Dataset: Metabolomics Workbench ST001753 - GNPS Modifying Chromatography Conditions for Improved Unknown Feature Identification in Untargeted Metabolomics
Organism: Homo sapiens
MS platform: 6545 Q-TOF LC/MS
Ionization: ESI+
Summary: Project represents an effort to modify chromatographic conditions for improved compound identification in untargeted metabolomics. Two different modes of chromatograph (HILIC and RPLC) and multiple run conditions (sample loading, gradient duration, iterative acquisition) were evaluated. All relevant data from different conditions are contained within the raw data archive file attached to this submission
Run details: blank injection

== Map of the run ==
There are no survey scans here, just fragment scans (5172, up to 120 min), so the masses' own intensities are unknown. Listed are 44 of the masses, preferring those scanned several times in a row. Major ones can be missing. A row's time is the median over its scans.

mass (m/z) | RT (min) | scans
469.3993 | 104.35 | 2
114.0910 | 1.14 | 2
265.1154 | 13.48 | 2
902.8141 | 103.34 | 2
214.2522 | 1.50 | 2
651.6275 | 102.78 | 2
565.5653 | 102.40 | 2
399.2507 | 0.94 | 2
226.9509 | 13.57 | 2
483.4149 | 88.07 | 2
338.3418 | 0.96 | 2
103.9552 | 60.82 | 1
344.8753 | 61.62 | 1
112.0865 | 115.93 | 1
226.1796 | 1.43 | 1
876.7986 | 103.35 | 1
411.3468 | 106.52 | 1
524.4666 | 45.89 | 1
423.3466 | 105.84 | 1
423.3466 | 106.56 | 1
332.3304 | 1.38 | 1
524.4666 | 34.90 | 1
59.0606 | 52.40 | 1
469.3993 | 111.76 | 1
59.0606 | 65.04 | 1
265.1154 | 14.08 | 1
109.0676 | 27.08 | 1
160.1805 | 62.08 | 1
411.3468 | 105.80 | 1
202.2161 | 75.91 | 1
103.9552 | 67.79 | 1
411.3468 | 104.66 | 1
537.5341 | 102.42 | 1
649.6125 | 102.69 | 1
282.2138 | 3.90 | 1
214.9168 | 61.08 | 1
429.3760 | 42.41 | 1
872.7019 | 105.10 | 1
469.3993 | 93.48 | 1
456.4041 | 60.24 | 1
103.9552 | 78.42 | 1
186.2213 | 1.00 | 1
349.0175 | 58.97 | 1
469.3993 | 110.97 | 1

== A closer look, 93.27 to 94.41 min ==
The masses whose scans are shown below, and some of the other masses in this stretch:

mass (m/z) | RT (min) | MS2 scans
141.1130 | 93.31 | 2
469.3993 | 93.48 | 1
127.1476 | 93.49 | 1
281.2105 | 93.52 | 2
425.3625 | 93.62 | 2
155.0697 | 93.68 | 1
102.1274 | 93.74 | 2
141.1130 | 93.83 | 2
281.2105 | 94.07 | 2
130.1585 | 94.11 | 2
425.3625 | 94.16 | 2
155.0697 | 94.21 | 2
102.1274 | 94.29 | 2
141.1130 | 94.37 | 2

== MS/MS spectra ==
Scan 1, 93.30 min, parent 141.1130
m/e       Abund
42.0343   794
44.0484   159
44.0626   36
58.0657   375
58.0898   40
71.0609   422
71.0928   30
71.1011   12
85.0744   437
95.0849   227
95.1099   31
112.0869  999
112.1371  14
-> [M+H]+, C6H12N4, C1N2CN3CN1CN(C2)C3, Methenamine [level 2]. (Organoheterocyclic compounds / Triazinanes).
Peaks:
  42.0343 = C2H4N+ (loss of C4H9N3)
  44.0484 = C2H6N+ (loss of C4H7N3)
  58.0657 = C3H8N+ (loss of C3H5N3)
  71.0609 = C3H7N2+ (loss of C3H6N2)
  112.0869 = C5H10N3+ (loss of CH3N)

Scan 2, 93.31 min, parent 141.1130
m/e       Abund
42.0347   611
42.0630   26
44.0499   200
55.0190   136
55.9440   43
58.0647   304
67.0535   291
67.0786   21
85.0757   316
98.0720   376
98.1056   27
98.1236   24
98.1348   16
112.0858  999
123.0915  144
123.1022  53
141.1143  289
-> [M+H]+ of C6H12N4, probably Methenamine, C1N2CN3CN1CN(C2)C3. (p = 0.88). Likely class: Diazinanes.
Ranked candidates for C6H12N4 [M+H]+:
  Methenamine, C1N2CN3CN1CN(C2)C3: 0.88
  other: 0.12
Peaks:
  42.0347 = C2H4N+ (loss of C4H9N3)
  44.0499 = C2H6N+ (loss of C4H7N3)
  58.0647 = C3H8N+ (loss of C3H5N3)
  85.0757 = C4H9N2+ (loss of C2H4N2)
  98.0720 = C4H8N3+ (loss of C2H5N)
  141.1143 = C6H13N4+ precursor

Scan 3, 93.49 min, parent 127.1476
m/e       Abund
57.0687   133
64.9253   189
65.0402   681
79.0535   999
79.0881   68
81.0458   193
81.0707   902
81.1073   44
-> Unassigned.

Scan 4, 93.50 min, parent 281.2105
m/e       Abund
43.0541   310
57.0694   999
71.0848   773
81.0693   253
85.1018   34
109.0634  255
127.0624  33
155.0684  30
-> The ion is C17H29O3+. (p = 0.99).
Peaks:
  43.0541 = C3H7+
  57.0694 = C4H9+
  71.0848 = C5H11+
  81.0693 = C6H9+

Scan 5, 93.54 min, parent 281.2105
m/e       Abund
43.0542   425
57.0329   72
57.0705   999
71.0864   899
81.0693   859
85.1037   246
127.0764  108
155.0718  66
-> The ion is C17H29O3+. (p = 0.99).
Peaks:
  43.0542 = C3H7+
  57.0329 = C3H5O+
  57.0705 = C4H9+
  71.0864 = C5H11+
  81.0693 = C6H9+
  127.0764 = C7H11O2+

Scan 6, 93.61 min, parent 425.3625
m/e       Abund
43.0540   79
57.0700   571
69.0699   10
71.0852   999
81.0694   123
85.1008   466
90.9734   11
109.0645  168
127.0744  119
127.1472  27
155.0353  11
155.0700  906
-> [M+H]+ of DINCH (C26H48O4); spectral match. CC(C)CCCCCCOC(=O)C1CCCCC1C(=O)OCCCCCCC(C)C.
Peaks:
  57.0700 = C4H9+ (piece *CC(C)C)
  71.0852 = C5H11+ (piece *CCC(C)C)
  81.0694 = C6H9+
  85.1008 = C6H13+ (piece *CCCC(C)C)
  109.0645 = C7H9O+
  127.0744 = C7H11O2+
  127.1472 = C9H19+ (piece *CCCCCCC(C)C)
  155.0700 = C8H11O3+

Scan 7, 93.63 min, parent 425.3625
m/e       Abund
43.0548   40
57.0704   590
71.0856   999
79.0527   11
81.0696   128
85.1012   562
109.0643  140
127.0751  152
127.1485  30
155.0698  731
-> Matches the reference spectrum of DINCH. Formula C26H48O4, ion [M+H]+, structure CC(C)CCCCCCOC(=O)C1CCCCC1C(=O)OCCCCCCC(C)C.
Peaks:
  57.0704 = C4H9+ (piece *CC(C)C)
  71.0856 = C5H11+ (piece *CCC(C)C)
  81.0696 = C6H9+
  85.1012 = C6H13+ (piece *CCCC(C)C)
  109.0643 = C7H9O+
  127.0751 = C7H11O2+
  127.1485 = C9H19+ (piece *CCCCCCC(C)C)
  155.0698 = C8H11O3+

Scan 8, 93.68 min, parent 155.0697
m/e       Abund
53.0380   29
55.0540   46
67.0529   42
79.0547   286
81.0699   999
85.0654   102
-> The ion is C8H11O3+. (p = 1.00).
Peaks:
  55.0540 = C4H7+
  79.0547 = C6H7+ (loss of C2H4O3)
  81.0699 = C6H9+ (loss of C2H2O3)
  85.0654 = C5H9O+ (loss of C3H2O2)

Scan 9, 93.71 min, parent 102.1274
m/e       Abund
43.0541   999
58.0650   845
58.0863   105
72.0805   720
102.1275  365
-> The ion is C6H16N+. (p = 1.00). Likely class: Organonitrogen compounds.
Peaks:
  43.0541 = C3H7+ (loss of C3H9N)
  58.0650 = C3H8N+ (loss of C3H8)
  72.0805 = C4H10N+ (loss of C2H6)
  102.1275 = C6H16N+ precursor

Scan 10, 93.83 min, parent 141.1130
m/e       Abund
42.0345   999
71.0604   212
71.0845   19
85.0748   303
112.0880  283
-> [M+H]+ of C6H12N4: Methenamine, C1N2CN3CN1CN(C2)C3. (p = 0.91). Likely class: Diazinanes.
Ranked candidates for C6H12N4 [M+H]+:
  Methenamine, C1N2CN3CN1CN(C2)C3: 0.91
  other: 0.09
Peaks:
  42.0345 = C2H4N+ (loss of C4H9N3)
  71.0604 = C3H7N2+ (loss of C3H6N2)
  112.0880 = C5H10N3+ (loss of CH3N)

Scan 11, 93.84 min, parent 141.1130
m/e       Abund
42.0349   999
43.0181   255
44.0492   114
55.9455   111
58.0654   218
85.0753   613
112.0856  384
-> C6H12N4, seen as [M+H]+. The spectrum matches Methenamine, C1N2CN3CN1CN(C2)C3 (MSI level 2). Class: Organoheterocyclic compounds > Triazinanes.
Peaks:
  42.0349 = C2H4N+ (loss of C4H9N3)
  44.0492 = C2H6N+ (loss of C4H7N3)
  58.0654 = C3H8N+ (loss of C3H5N3)
  85.0753 = C4H9N2+ (loss of C2H4N2)

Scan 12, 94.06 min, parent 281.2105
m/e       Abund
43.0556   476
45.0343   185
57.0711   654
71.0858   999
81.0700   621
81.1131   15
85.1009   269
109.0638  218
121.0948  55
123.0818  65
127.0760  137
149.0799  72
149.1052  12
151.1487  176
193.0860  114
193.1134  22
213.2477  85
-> The ion is C17H29O3+. (p = 0.99).
Peaks:
  45.0343 = C2H5O+
  71.0858 = C5H11+
  81.0700 = C6H9+
  85.1009 = C6H13+
  109.0638 = C7H9O+
  127.0760 = C7H11O2+
  151.1487 = C11H19+

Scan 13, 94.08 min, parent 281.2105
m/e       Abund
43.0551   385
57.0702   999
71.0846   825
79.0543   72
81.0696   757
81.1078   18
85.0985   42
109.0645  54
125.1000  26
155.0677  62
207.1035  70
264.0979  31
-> The ion is C17H29O3+. (p = 0.99).
Peaks:
  43.0551 = C3H7+
  57.0702 = C4H9+
  71.0846 = C5H11+
  79.0543 = C6H7+
  81.0696 = C6H9+
  109.0645 = C7H9O+

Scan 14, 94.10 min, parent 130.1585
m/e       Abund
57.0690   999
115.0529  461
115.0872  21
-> The ion is C8H20N+. (p = 1.00). Likely class: Organonitrogen compounds.
Peaks:
  57.0690 = C4H9+ (loss of C4H11N)

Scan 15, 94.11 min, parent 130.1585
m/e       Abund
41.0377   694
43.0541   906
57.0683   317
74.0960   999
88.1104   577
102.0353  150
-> The ion is C8H20N+. (p = 1.00). Likely class: Organonitrogen compounds.
Peaks:
  41.0377 = C3H5+
  43.0541 = C3H7+ (loss of C5H13N)
  74.0960 = C4H12N+ (loss of C4H8)

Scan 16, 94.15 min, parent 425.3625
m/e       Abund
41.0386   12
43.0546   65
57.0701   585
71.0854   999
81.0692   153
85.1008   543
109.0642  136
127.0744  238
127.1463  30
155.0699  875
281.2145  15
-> [M+H]+ of DINCH (C26H48O4); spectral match. CC(C)CCCCCCOC(=O)C1CCCCC1C(=O)OCCCCCCC(C)C.
Peaks:
  57.0701 = C4H9+ (piece *CC(C)C)
  71.0854 = C5H11+ (piece *CCC(C)C)
  81.0692 = C6H9+
  85.1008 = C6H13+ (piece *CCCC(C)C)
  109.0642 = C7H9O+
  127.0744 = C7H11O2+
  155.0699 = C8H11O3+

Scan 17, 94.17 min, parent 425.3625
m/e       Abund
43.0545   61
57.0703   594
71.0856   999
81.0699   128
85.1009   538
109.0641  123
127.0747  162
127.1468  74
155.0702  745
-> [M+H]+ of DINCH (C26H48O4); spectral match. CC(C)CCCCCCOC(=O)C1CCCCC1C(=O)OCCCCCCC(C)C.
Peaks:
  57.0703 = C4H9+ (piece *CC(C)C)
  71.0856 = C5H11+ (piece *CCC(C)C)
  81.0699 = C6H9+
  85.1009 = C6H13+ (piece *CCCC(C)C)
  109.0641 = C7H9O+
  127.0747 = C7H11O2+
  155.0702 = C8H11O3+

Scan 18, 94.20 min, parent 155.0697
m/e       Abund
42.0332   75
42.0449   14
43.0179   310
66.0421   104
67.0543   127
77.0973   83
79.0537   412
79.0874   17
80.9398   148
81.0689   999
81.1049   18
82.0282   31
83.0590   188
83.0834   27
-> The ion is C8H11O3+. (p = 1.00).
Peaks:
  43.0179 = C2H3O+
  67.0543 = C5H7+ (loss of C3H4O3)
  79.0537 = C6H7+ (loss of C2H4O3)
  81.0689 = C6H9+ (loss of C2H2O3)

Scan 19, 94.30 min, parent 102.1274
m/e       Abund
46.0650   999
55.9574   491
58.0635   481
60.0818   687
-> The ion is C6H16N+. (p = 1.00). Likely class: Organonitrogen compounds.
Peaks:
  46.0650 = C2H8N+ (loss of C4H8)
  60.0818 = C3H10N+ (loss of C3H6)

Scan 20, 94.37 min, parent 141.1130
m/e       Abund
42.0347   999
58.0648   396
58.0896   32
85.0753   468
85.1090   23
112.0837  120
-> [M+H]+ of C6H12N4: Methenamine, C1N2CN3CN1CN(C2)C3. (p = 0.90). Likely class: Diazinanes.
Ranked candidates for C6H12N4 [M+H]+:
  Methenamine, C1N2CN3CN1CN(C2)C3: 0.90
  other: 0.10
Peaks:
  42.0347 = C2H4N+ (loss of C4H9N3)
  58.0648 = C3H8N+ (loss of C3H5N3)
  85.0753 = C4H9N2+ (loss of C2H4N2)

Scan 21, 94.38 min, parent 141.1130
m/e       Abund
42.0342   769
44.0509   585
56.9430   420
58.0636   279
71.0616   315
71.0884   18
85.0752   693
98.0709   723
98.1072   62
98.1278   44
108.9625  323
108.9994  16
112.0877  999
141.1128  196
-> Best ion formula, uncertain: C6H13N4+. This ion alone may not settle the call. (p = 0.71).
Peaks:
  42.0342 = C2H4N+ (loss of C4H9N3)
  85.0752 = C4H9N2+ (loss of C2H4N2)
  98.0709 = C4H8N3+ (loss of C2H5N)
  112.0877 = C5H10N3+ (loss of CH3N)
  141.1128 = C6H13N4+ precursor

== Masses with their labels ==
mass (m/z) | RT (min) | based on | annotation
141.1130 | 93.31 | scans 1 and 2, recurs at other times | putatively Methenamine, C6H12N4 [M+H]+, usually a lab contaminant (perhaps background, or a peak's tail)
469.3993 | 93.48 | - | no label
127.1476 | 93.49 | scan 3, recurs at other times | no label (perhaps background, or a peak's tail)
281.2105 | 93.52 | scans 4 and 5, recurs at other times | C17H29O3+ (perhaps background, or a peak's tail)
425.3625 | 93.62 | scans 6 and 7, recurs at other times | putatively DINCH, C26H48O4 [M+H]+, usually a lab contaminant (perhaps background, or a peak's tail)
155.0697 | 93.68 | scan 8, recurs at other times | C8H11O3+ (perhaps background, or a peak's tail)
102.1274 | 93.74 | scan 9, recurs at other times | C6H16N+ (perhaps background, or a peak's tail)
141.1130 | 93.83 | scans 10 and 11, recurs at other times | Methenamine, C6H12N4 [M+H]+, usually a lab contaminant (perhaps background, or a peak's tail)
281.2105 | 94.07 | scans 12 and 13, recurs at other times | C17H29O3+ (perhaps background, or a peak's tail)
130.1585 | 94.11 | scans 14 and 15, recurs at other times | C8H20N+ (perhaps background, or a peak's tail)
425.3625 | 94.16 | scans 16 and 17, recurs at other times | putatively DINCH, C26H48O4 [M+H]+, usually a lab contaminant (perhaps background, or a peak's tail)
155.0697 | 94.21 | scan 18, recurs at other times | C8H11O3+ (perhaps background, or a peak's tail)
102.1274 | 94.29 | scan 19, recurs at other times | C6H16N+ (perhaps background, or a peak's tail)
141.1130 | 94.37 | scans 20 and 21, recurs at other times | Methenamine, C6H12N4 [M+H]+, usually a lab contaminant (perhaps background, or a peak's tail)